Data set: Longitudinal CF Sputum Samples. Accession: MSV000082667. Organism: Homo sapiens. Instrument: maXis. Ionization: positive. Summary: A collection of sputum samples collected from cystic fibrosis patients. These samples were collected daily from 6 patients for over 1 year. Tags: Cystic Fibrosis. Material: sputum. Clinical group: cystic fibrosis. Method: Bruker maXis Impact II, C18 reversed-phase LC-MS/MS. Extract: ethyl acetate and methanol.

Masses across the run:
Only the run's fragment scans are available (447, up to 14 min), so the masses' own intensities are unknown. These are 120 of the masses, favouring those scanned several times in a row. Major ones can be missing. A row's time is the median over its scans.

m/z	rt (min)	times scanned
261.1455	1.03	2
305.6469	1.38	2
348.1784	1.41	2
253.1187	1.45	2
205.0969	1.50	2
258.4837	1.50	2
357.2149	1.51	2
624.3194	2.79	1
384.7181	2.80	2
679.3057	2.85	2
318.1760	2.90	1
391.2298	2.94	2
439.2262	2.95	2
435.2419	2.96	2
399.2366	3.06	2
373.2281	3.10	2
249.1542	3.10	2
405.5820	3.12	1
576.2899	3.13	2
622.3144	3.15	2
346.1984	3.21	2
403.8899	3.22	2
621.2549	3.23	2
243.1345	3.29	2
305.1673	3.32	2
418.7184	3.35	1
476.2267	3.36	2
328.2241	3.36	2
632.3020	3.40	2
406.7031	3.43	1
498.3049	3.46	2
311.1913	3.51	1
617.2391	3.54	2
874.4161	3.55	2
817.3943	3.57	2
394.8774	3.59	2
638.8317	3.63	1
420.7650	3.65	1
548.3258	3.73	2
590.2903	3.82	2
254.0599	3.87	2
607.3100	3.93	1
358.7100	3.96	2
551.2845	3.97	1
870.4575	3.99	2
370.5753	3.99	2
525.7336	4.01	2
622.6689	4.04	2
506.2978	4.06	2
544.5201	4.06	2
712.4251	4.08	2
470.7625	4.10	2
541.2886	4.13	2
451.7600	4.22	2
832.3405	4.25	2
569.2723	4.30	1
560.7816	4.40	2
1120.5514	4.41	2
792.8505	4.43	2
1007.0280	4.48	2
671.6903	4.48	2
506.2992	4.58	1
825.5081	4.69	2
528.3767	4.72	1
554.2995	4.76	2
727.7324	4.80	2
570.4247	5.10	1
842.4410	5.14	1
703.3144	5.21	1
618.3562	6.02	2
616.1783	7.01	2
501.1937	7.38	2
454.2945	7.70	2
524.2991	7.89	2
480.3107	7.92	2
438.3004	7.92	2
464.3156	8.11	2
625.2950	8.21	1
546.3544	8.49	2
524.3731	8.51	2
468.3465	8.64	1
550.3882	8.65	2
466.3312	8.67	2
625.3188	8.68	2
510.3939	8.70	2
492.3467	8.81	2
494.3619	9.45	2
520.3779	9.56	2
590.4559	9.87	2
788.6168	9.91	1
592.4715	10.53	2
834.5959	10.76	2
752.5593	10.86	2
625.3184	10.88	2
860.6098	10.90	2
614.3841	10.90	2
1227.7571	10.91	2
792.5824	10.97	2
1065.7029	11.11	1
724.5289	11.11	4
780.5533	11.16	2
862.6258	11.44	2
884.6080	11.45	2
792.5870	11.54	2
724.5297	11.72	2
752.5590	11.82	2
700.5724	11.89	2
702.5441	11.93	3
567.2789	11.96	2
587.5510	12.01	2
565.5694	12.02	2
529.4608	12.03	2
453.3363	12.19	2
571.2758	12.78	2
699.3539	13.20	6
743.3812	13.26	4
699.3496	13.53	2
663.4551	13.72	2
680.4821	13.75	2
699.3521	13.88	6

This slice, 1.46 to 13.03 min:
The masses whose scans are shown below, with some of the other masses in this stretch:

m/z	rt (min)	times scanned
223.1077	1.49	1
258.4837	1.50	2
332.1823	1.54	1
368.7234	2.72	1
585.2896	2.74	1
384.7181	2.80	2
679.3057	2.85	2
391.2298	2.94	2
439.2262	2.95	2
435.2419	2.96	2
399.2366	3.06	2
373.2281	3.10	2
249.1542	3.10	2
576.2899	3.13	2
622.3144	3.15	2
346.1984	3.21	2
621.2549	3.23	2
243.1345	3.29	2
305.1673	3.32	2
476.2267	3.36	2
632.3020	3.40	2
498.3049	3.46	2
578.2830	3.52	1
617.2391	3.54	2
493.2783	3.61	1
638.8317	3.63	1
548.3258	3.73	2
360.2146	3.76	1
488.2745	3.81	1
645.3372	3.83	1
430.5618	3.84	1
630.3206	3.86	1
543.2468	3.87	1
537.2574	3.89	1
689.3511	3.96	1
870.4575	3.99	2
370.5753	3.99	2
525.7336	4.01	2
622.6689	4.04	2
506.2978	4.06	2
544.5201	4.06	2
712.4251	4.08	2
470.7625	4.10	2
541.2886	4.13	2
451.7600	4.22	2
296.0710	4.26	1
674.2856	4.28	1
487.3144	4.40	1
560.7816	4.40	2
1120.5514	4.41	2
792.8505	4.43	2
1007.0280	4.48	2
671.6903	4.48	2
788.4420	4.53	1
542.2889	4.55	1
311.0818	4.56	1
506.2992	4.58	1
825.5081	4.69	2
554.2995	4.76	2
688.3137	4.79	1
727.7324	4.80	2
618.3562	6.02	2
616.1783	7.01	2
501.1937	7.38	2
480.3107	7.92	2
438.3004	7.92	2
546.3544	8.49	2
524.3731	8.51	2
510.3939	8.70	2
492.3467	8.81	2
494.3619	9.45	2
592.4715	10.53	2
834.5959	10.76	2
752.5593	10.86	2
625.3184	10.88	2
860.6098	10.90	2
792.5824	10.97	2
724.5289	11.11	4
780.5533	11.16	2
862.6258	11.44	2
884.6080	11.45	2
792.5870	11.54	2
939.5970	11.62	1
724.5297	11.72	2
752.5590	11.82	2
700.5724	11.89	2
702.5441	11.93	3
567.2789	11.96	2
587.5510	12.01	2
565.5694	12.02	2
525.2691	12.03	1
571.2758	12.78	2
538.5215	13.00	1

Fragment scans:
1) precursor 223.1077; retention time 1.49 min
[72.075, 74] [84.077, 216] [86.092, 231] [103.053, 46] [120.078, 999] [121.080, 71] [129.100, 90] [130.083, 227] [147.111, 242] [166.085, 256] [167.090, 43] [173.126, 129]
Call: [M+H]+ of C11H14N2O3; probably Glycyl-phenylalanine, NCC(=O)NC(Cc1ccccc1)C(=O)O or a near isomer. A better scan would help confirm this. Confidence 0.85.
Peak assignments: 166.085 C9H12NO2+ loss of C2H3NO

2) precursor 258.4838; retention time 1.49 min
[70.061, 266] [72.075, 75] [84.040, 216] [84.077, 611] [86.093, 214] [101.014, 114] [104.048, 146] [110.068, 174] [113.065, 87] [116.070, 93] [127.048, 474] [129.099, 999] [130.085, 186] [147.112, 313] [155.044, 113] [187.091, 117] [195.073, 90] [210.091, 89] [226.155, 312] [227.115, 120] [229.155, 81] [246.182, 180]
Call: Not annotated.

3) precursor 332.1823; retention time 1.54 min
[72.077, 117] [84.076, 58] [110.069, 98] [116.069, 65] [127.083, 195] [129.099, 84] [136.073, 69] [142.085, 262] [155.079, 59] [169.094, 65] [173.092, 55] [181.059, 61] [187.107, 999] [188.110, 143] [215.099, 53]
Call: Best ion formula, uncertain: C14H26N3O6+. The call may need more than this one scan. Confidence 0.77.
Chance of each structure for C14H25N3O6 [M+H]+: Ile-Ala-Glu, CCC(C)C(N)C(=O)NC(C)C(=O)NC(CCC(=O)O)C(=O)O (0.20) | Ala-Ile-Glu, CCC(C)C(NC(=O)C(C)N)C(=O)NC(CCC(=O)O)C(=O)O (0.09) | none of these (0.71)
Peak assignments: 187.107 C8H15N2O3+ loss of C6H11NO3 | 173.092 C7H13N2O3+ loss of C7H13NO3 | 142.085 C7H12NO2+ loss of C7H14N2O4

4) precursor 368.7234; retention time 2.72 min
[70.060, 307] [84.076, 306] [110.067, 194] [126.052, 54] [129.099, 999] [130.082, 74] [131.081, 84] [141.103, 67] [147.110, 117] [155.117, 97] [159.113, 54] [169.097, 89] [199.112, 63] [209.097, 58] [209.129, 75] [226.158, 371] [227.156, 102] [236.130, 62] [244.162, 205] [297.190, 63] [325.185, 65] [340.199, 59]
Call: Small ions: 141.103 C7H13N2O+, 131.081 C5H11N2O2+.

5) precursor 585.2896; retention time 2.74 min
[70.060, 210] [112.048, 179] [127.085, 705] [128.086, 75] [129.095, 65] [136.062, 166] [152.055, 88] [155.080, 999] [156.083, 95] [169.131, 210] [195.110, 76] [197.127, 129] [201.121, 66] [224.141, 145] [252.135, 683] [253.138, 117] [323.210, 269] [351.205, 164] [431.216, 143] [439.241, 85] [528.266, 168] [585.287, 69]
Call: C25H41N6O10+; most likely C25H40N6O10 as [M+H]+. No structure assigned. Confidence 0.74.
Chance of each structure for C25H40N6O10 [M+H]+: CC(C)C(NC(=O)C1CCCN1C(=O)C1CCCN1C(=O)CN)C(=O)NC(CO)C(=O)NC(CCC(=O)O)C(=O)O (in silico) (0.18) | none of these (0.82)
Peak assignments: 585.287 C25H41N6O10+ precursor | 528.266 C23H38N5O9+ loss of C2H3NO | 431.216 C23H31N2O6+ loss of C2H10N4O4 | 351.205 C22H27N2O2+ | 323.210 C21H27N2O+ | 224.141 C13H20O3+• | 197.127 C8H15N5O+• | 155.080 C5H9N5O+• | 152.055 C4H10NO5+ | 136.062 C5H6N5+

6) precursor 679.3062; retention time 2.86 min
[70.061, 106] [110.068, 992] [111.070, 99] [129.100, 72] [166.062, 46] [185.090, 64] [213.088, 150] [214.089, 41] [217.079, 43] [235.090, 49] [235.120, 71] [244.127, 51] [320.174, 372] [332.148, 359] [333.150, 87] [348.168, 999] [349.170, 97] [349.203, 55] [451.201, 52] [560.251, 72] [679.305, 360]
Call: Best ion formula, uncertain: C29H43N8O11+. Confidence 0.65.
Chance of each structure for C29H42N8O11 [M+H]+: CC(C)C(NC(=O)C1CCC(=O)N1)C(=O)NC(Cc1cnc[nH]1)C(=O)N1CCCC1C(=O)NC(CC(=O)O)C(=O)NC(C(=O)O)C(C)O (in silico) (0.11) | none of these (0.89)
Peak assignments: 679.305 C29H43N8O11+ precursor | 451.201 C17H31N4O10+ | 332.148 C18H22NO5+ | 213.088 C10H9N6+

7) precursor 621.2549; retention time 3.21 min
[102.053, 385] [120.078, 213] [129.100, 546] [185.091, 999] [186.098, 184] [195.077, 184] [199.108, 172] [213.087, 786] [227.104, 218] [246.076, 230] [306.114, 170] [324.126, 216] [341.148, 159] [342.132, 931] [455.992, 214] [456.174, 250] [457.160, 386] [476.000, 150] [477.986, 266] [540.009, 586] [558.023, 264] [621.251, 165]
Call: [M+H]+ of C27H36N6O11; a weak lead is NC(=O)CC(NC(=O)C(CCC(=O)O)NC(=O)C1CCCN1C(=O)C(N)CC(=O)O)C(=O)NC(Cc1ccccc1)C(=O)O or something close to it. Confidence 0.62. Class: Polypeptides.
Peak assignments: 621.251 C27H37N6O11+ precursor | 456.174 C23H26N3O7+ loss of C4H11N3O4 | 342.132 C19H20NO5+ | 306.114 C7H20N3O10+ | 227.104 C11H11N6+ | 199.108 C9H15N2O3+ | 195.077 C9H11N2O3+ | 186.098 C6H12N5O2+

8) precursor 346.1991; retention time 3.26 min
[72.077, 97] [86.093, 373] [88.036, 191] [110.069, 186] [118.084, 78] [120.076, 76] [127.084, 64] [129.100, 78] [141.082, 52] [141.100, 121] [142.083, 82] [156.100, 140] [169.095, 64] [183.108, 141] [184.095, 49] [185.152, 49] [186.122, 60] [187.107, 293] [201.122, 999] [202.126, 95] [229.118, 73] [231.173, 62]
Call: C15H28N3O6+; most likely C15H27N3O6 as [M+H]+. No structure assigned. Confidence 0.97.
Chance of each structure for C15H27N3O6 [M+H]+: Asp-Ile-Val, CCC(C)C(NC(=O)C(N)CC(=O)O)C(=O)NC(C(=O)O)C(C)C (0.15) | Asp-Leu-Val, CC(C)CC(NC(=O)C(N)CC(=O)O)C(=O)NC(C(=O)O)C(C)C (0.12) | none of these (0.73)
Peak assignments: 229.118 C10H17N2O4+ loss of C5H11NO2 | 201.122 C9H17N2O3+ loss of C6H11NO3 | 187.107 C8H15N2O3+ loss of C7H13NO3 | 120.076 C3H10N3O2+

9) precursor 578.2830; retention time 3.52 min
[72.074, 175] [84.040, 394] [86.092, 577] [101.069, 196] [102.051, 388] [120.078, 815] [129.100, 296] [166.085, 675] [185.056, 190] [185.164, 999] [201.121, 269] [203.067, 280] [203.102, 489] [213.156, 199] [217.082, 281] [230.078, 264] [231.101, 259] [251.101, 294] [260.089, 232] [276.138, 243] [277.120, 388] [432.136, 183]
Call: Unassigned.

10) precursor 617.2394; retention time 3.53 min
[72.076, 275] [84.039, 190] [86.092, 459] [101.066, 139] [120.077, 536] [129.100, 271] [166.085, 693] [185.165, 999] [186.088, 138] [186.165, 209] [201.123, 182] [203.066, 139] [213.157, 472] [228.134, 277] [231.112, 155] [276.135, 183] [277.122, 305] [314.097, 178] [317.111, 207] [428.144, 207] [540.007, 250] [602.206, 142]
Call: Unassigned.

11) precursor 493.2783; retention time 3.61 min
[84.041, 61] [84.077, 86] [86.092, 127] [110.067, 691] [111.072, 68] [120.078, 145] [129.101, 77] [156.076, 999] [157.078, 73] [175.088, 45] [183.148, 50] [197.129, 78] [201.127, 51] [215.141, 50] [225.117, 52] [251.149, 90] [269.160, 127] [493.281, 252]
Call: Best ion formula, uncertain: C23H37N6O6+. Confidence 0.54.
Peak assignments: 493.281 C23H37N6O6+ precursor | 269.160 C12H21N4O3+ | 201.127 C14H17O+ | 197.129 C10H17N2O2+ | 156.076 C6H10N3O2+

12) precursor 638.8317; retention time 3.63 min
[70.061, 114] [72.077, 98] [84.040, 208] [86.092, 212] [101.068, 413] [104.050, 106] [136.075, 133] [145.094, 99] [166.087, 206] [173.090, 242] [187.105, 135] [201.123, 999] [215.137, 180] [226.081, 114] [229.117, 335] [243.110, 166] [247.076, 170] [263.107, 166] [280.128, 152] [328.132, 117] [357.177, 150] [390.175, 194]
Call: Small ions: 166.087 C9H12NO2+, 104.050 C7H6N+.

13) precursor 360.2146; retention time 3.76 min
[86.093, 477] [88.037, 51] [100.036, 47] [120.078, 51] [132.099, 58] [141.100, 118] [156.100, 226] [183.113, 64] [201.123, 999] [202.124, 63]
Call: C16H30N3O6+; most likely C16H29N3O6 as [M+H]+. No structure assigned. A better scan would help confirm this. Confidence 0.90.
Peak assignments: 201.123 C9H17N2O3+ loss of C7H13NO3

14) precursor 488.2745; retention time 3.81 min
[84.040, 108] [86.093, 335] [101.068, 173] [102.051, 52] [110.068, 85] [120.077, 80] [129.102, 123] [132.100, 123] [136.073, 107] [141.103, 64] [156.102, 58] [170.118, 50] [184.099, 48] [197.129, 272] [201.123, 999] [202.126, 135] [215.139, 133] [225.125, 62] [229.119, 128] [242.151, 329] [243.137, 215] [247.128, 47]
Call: C21H38N5O8+; most likely C21H37N5O8 as [M+H]+. No structure assigned. Confidence 0.93.
Peak assignments: 247.128 C10H19N2O5+ | 243.137 C16H19O2+ | 229.119 C10H17N2O4+ | 215.139 C10H19N2O3+ | 201.123 C9H17N2O3+ | 197.129 C10H17N2O2+ | 156.102 C8H14NO2+ | 141.103 C7H13N2O+ | 129.102 C6H13N2O+ | 120.077 C3H10N3O2+

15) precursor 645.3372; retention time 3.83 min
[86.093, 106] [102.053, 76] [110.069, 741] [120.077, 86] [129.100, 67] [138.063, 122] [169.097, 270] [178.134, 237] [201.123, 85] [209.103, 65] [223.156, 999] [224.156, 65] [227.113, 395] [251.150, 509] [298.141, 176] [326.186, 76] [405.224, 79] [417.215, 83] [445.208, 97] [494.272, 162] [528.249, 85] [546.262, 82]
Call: Best ion formula, uncertain: C30H45N8O8+. Confidence 0.52.
Peak assignments: 445.208 C22H29N4O6+ | 326.186 C19H24N3O2+ | 251.150 C12H19N4O2+ | 227.113 C9H15N4O3+ | 209.103 C9H13N4O2+ | 201.123 C9H17N2O3+ | 178.134 C10H16N3+ | 169.097 C8H13N2O2+ | 120.077 C3H10N3O2+

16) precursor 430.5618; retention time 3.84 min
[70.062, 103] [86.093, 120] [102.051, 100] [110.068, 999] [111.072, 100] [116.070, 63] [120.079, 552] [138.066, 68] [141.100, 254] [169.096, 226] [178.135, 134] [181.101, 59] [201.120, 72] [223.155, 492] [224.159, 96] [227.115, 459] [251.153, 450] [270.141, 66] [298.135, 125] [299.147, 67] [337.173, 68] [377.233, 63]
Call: Small ions: 138.066 C6H8N3O+, 116.070 C5H10NO2+.

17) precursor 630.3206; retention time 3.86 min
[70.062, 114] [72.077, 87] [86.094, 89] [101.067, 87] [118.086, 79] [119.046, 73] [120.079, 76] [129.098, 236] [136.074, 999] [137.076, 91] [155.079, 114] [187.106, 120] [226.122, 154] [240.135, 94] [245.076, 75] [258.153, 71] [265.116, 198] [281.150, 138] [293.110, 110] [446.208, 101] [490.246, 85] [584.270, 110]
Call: Small ions: 118.086 C5H12NO2+.

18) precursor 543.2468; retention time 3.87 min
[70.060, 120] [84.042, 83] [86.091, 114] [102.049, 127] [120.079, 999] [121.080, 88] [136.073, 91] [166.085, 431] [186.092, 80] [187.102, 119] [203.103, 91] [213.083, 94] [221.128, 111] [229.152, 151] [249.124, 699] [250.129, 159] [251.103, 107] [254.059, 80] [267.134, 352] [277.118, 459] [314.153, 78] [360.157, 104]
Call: C27H35N4O8+; most likely C27H34N4O8 as [M+H]+. No structure assigned. Confidence 0.96.
Chance of each structure for C27H34N4O8 [M+H]+: CC(O)C(NC(=O)C(CCC(=O)O)NC(=O)C(N)Cc1ccccc1)C(=O)NC(Cc1ccccc1)C(=O)O (in silico) (0.16) | none of these (0.84)
Peak assignments: 314.153 C22H20NO+ | 277.118 C14H17N2O4+ | 267.134 C13H19N2O4+ | 251.103 C12H15N2O4+ | 249.124 C13H17N2O3+ | 221.128 C12H17N2O2+ | 213.083 C4H13N4O6+ | 203.103 C8H15N2O4+ | 186.092 C12H12NO+ | 166.085 C9H12NO2+

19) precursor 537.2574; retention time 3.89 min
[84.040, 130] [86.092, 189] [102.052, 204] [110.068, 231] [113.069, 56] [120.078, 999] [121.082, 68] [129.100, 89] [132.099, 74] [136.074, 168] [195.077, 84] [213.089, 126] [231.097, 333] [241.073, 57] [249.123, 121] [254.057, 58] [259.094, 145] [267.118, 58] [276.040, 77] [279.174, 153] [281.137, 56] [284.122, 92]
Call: C25H37N4O9+; most likely C25H36N4O9 as [M+H]+. No structure assigned. Confidence 0.91.
Chance of each structure for C25H36N4O9 [M+H]+: CCC(C)C(NC(=O)C(Cc1ccccc1)NC(=O)C(CCC(=O)O)NC(=O)C(N)CCC(=O)O)C(=O)O (in silico) (0.08) | CC(C)CC(NC(=O)C(Cc1ccccc1)NC(=O)C(CCC(=O)O)NC(=O)C(N)CCC(=O)O)C(=O)O (in silico) (0.07) | none of these (0.85)
Peak assignments: 284.122 C12H18N3O5+ | 281.137 C15H21O5+ | 279.174 C20H23O+ | 267.118 C9H19N2O7+ | 259.094 C13H13N3O3+• | 249.123 C13H17N2O3+ | 231.097 C9H15N2O5+ | 213.089 C12H11N3O+•

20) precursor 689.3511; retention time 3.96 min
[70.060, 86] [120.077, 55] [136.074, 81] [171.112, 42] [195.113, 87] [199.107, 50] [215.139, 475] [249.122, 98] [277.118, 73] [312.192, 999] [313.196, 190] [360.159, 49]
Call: Composition C33H49N6O10+; not identified further. Confidence 0.97.
Peak assignments: 249.122 C13H17N2O3+ | 215.139 C10H19N2O3+ | 199.107 C9H15N2O3+ | 171.112 C8H15N2O2+ | 120.077 C3H10N3O2+

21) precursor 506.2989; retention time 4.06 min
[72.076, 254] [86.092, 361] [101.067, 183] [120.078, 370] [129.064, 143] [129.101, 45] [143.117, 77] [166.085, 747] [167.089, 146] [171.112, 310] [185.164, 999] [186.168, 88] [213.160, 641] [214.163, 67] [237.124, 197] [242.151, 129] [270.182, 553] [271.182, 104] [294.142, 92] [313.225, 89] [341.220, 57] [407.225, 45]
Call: C25H40N5O6+; most likely C25H39N5O6 as [M+H]+. No structure assigned. Confidence 0.90.
Peak assignments: 294.142 C9H20N5O6+ | 237.124 C12H17N2O3+ | 213.160 C11H21N2O2+ | 185.164 C10H21N2O+ | 171.112 C8H15N2O2+ | 166.085 C9H12NO2+ | 143.117 C7H15N2O+

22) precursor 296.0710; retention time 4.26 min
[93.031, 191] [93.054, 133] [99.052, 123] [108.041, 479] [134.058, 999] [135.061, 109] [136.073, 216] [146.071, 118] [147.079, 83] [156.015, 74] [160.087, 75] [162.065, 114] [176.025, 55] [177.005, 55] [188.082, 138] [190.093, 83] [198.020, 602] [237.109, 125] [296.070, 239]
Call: Acetyl-sulfamethoxazole, C12H13N3O4S, [M+H]+, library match (level 2). SMILES CC(=O)Nc1ccc(S(=O)(=O)Nc2cc(C)on2)cc1 Stereochemistry is not determined.
Peak assignments: 296.070 C12H14N3O4S+ precursor | 198.020 C8H8NO3S+ loss of C4H6N2O | 188.082 C10H10N3O+ loss of C2H4O3S | 162.065 C8H8N3O+ loss of C4H6O3S | 160.087 C9H10N3+ loss of C3H4O4S | 146.071 C8H8N3+ loss of C4H6O4S | 93.054 C3H9O3+ | 93.031 C4H3N3+•

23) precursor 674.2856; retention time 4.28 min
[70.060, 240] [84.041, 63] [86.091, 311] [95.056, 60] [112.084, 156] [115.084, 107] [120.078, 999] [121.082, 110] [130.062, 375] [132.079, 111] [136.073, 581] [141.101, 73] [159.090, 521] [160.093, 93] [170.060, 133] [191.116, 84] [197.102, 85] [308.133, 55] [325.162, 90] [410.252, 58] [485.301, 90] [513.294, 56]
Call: Best ion formula, uncertain: C32H44N5O9S+. A better scan would help confirm this. Confidence 0.74.
Chance of each structure for C32H43N5O9S [M+H]+: CSCCC(N)C(=O)NC(Cc1ccccc1)C(=O)NC(CCC(=O)O)C(=O)NC(C(=O)NC(Cc1ccccc1)C(=O)O)C(C)O (in silico) (0.11) | none of these (0.89)
Peak assignments: 485.301 C28H41N2O5+ loss of C4H3N3O4S | 325.162 C21H25OS+ | 130.062 C4H8N3O2+

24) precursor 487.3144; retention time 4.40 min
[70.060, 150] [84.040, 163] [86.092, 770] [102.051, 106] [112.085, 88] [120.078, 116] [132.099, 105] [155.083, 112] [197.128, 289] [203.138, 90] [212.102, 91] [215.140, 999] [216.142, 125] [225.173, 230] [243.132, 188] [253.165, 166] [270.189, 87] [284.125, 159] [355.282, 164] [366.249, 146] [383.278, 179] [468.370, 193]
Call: C23H43N4O7+; most likely C23H42N4O7 as [M+H]+. No structure assigned. Confidence 0.91.
Peak assignments: 366.249 C17H36NO7+ loss of C6H7N3 | 355.282 C21H39O4+ loss of C2H4N4O3 | 284.125 C14H20O6+• | 243.132 C11H19N2O4+ | 215.140 C10H19N2O3+ | 212.102 C9H14N3O3+ | 203.138 C9H19N2O3+ | 197.128 C10H17N2O2+

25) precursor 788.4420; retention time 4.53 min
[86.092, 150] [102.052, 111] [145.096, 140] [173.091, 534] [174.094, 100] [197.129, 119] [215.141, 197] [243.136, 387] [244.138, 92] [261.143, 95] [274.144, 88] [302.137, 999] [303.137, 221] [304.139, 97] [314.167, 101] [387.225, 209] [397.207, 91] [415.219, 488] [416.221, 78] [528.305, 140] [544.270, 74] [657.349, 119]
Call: Small ions: 173.091 C7H13N2O3+, 145.096 C6H13N2O2+.

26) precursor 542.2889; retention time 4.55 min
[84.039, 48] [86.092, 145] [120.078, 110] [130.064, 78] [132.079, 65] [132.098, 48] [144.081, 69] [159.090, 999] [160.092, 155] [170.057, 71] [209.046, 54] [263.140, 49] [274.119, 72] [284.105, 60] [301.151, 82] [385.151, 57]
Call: Small ions: 144.081 C10H10N+, 130.064 C9H8N+.

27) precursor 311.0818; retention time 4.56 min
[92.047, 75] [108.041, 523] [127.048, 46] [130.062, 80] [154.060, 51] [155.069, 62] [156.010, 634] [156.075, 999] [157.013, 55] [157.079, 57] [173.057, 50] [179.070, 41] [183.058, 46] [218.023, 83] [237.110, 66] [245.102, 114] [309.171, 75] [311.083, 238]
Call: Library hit: Sulfadimethoxine; C12H14N4O4S; [M+H]+; COc1cc(NS(=O)(=O)c2ccc(N)cc2)nc(OC)n1. Alternative with the same formula: Sulfadoxine (COc1ncnc(NS(=O)(=O)c2ccc(N)cc2)c1OC).
Peak assignments: 311.083 C12H15N4O4S+ precursor | 245.102 C12H13N4O2+ loss of H2O2S | 218.023 C6H8N3O4S+ loss of C6H7N | 156.075 C6H10N3O2+ loss of C6H5NO2S | 156.010 C4H4N4OS+• | 155.069 C8H11O3+ loss of C4H4N4OS | 154.060 C6H8N3O2+ loss of C6H7NO2S

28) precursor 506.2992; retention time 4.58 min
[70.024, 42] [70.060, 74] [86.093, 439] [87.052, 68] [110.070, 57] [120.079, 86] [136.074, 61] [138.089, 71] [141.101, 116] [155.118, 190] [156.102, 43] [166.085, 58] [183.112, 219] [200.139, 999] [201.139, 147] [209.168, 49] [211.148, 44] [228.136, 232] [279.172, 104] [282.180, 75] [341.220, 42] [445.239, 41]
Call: C25H40N5O6+; most likely C25H39N5O6 as [M+H]+. No structure assigned. Confidence 0.97.
Peak assignments: 282.180 C14H24N3O3+ | 279.172 C18H21N3+• | 211.148 C16H19+ | 201.139 C13H17N2+ | 200.139 C9H18N3O2+ | 183.112 C9H15N2O2+ | 166.085 C9H12NO2+ | 156.102 C8H14NO2+ | 155.118 C8H15N2O+ | 141.101 C7H13N2O+

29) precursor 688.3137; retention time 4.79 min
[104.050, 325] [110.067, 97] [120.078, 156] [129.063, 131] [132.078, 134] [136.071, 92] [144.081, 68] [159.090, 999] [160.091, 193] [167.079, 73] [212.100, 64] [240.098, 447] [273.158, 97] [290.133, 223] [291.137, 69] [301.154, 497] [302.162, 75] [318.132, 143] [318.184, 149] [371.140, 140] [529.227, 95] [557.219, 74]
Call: Small ions: 144.081 C10H10N+, 104.050 C7H6N+.

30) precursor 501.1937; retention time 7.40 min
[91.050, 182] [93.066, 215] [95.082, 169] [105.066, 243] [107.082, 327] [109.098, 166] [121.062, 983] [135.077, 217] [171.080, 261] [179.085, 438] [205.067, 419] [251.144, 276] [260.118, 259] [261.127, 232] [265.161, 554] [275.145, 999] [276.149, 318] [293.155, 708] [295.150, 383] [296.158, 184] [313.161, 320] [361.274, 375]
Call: [M+H]+ of C25H31F3O5S, probably Fluticasone propionate, CCC(=O)OC1(C(=O)SCF)C(C)CC2C3CC(F)C4=CC(=O)C=CC4(C)C3(F)C(O)CC21C. Confidence 0.84. Class: Steroids and steroid derivatives.
Chance of each structure for C25H31F3O5S [M+H]+: Fluticasone propionate, CCC(=O)OC1(C(=O)SCF)C(C)CC2C3CC(F)C4=CC(=O)C=CC4(C)C3(F)C(O)CC21C (0.84) | CC1CC2C3CC(F)C4=CC(=O)C=CC4(C)C3(F)C(O)CC2(C)C1(CC(=O)CO)C(=O)SCF (0.04) | none of these (0.12)
Peak assignments: 260.118 C19H16O+• | 179.085 C14H11+ | 171.080 C12H11O+

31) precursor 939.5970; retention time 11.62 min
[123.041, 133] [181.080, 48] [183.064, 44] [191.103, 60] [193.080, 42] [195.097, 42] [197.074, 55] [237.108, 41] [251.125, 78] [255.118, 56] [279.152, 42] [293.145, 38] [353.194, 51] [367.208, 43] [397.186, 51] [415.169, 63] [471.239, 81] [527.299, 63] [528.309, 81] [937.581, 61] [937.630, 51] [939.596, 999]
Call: A weak lead: PI 40:3, C49H89O13P, [M+Na]+. A better scan would help confirm this. Confidence 0.68.
Peak assignments: 939.596 C49H89NaO13P+ precursor | 471.239 C27H35O7+ | 397.186 C20H29O8+ | 367.208 C18H32NaO6+ | 255.118 C11H20NaO5+ | 251.125 C12H20NaO4+ | 237.108 C11H18NaO4+ | 123.041 C5H8NaO2+

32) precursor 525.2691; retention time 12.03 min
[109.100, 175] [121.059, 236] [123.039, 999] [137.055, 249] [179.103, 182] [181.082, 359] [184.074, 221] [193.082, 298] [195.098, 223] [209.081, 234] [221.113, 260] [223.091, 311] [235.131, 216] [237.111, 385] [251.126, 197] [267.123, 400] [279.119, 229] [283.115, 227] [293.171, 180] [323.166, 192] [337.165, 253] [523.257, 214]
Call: Small ions: 109.100 C8H13+.

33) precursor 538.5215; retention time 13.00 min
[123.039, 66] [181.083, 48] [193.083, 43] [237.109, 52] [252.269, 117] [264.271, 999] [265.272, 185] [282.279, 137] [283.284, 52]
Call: Composition C34H68NO3+; not identified further. Another ion of the same compound would help confirm this.

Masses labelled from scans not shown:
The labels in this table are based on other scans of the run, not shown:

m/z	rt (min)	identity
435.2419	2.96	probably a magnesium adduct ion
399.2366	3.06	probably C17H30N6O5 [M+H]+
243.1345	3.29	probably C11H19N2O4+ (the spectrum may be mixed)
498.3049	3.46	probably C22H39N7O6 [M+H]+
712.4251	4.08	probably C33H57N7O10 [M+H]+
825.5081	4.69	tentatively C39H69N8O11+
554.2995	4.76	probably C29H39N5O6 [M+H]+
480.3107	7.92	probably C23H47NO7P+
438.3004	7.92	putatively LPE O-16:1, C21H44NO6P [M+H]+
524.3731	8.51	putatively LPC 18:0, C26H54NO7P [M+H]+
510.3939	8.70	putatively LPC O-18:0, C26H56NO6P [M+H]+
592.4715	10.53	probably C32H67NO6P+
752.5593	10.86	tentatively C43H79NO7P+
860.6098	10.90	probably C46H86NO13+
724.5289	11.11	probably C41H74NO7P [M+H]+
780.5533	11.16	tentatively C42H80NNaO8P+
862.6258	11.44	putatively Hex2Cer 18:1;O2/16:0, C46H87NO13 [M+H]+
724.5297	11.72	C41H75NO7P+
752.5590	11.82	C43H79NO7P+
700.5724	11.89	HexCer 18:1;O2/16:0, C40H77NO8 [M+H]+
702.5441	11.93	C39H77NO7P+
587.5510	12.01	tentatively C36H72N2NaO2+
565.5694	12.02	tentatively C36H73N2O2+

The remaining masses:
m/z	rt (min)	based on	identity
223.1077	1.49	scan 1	likely Glycyl-phenylalanine or an isomer, C11H14N2O3 [M+H]+
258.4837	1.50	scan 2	no label
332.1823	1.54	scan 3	tentatively C14H26N3O6+
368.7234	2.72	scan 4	no label
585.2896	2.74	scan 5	probably C25H40N6O10 [M+H]+
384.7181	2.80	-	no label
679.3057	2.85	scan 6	tentatively C29H43N8O11+
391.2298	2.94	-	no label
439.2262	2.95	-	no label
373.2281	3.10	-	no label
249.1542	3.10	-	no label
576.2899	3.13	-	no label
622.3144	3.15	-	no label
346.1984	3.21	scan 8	probably C15H27N3O6 [M+H]+
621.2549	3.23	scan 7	tentatively NC(=O)CC(NC(=O)C(CCC(=O)O)NC(=O)C1CCCN1C(=O)C(N)CC(=O)O)C(=O)NC(Cc1ccccc1)C(=O)O or an isomer, C27H36N6O11 [M+H]+
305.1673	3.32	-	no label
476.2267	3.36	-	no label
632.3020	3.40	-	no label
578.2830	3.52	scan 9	no label
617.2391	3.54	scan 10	no label
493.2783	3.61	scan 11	tentatively C23H37N6O6+
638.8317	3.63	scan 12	no label
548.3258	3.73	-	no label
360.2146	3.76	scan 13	probably C16H29N3O6 [M+H]+
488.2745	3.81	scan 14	probably C21H37N5O8 [M+H]+
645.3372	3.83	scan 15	tentatively C30H45N8O8+
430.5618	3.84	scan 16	no label
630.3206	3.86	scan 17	no label
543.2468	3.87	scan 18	probably C27H34N4O8 [M+H]+
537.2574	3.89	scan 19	probably C25H36N4O9 [M+H]+
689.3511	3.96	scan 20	C33H49N6O10+
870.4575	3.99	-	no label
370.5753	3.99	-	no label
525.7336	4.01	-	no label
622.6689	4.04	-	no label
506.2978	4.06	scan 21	probably C25H39N5O6 [M+H]+
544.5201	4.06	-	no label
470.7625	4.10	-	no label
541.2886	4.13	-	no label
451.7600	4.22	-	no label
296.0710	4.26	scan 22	putatively Acetyl-sulfamethoxazole, C12H13N3O4S [M+H]+
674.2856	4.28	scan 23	tentatively C32H44N5O9S+
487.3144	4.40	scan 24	probably C23H42N4O7 [M+H]+
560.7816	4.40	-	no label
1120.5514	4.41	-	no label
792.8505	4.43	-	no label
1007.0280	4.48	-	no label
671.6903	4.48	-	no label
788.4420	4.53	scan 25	no label
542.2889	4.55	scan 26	no label
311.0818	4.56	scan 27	putatively Sulfadimethoxine or an isomer, C12H14N4O4S [M+H]+, often an added standard
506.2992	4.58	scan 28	probably C25H39N5O6 [M+H]+
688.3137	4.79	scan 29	no label
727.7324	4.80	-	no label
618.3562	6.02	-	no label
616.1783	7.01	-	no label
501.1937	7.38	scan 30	likely Fluticasone propionate, C25H31F3O5S [M+H]+
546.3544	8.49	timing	probably [M+Na]+ of the molecule that gives 524.3731 (putatively LPC 18:0)
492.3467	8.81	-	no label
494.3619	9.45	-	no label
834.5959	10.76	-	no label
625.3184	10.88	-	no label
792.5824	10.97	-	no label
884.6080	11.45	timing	probably [M+Na]+ of the molecule that gives 862.6258 (putatively Hex2Cer 18:1;O2/16:0)
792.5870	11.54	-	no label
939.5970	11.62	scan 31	tentatively PI 40:3, C49H89O13P [M+Na]+
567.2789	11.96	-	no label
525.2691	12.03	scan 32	no label
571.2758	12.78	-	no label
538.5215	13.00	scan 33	probably C34H68NO3+

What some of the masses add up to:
- At 8.51 min, 2 masses probably come from one molecule, putatively LPC 18:0 (C26H54NO7P): 524.3731 [M+H]+ and 546.3544 [M+Na]+.
- At 11.44 min, 2 masses probably come from one molecule, putatively Hex2Cer 18:1;O2/16:0 (C46H87NO13): 862.6258 [M+H]+ and 884.6080 [M+Na]+.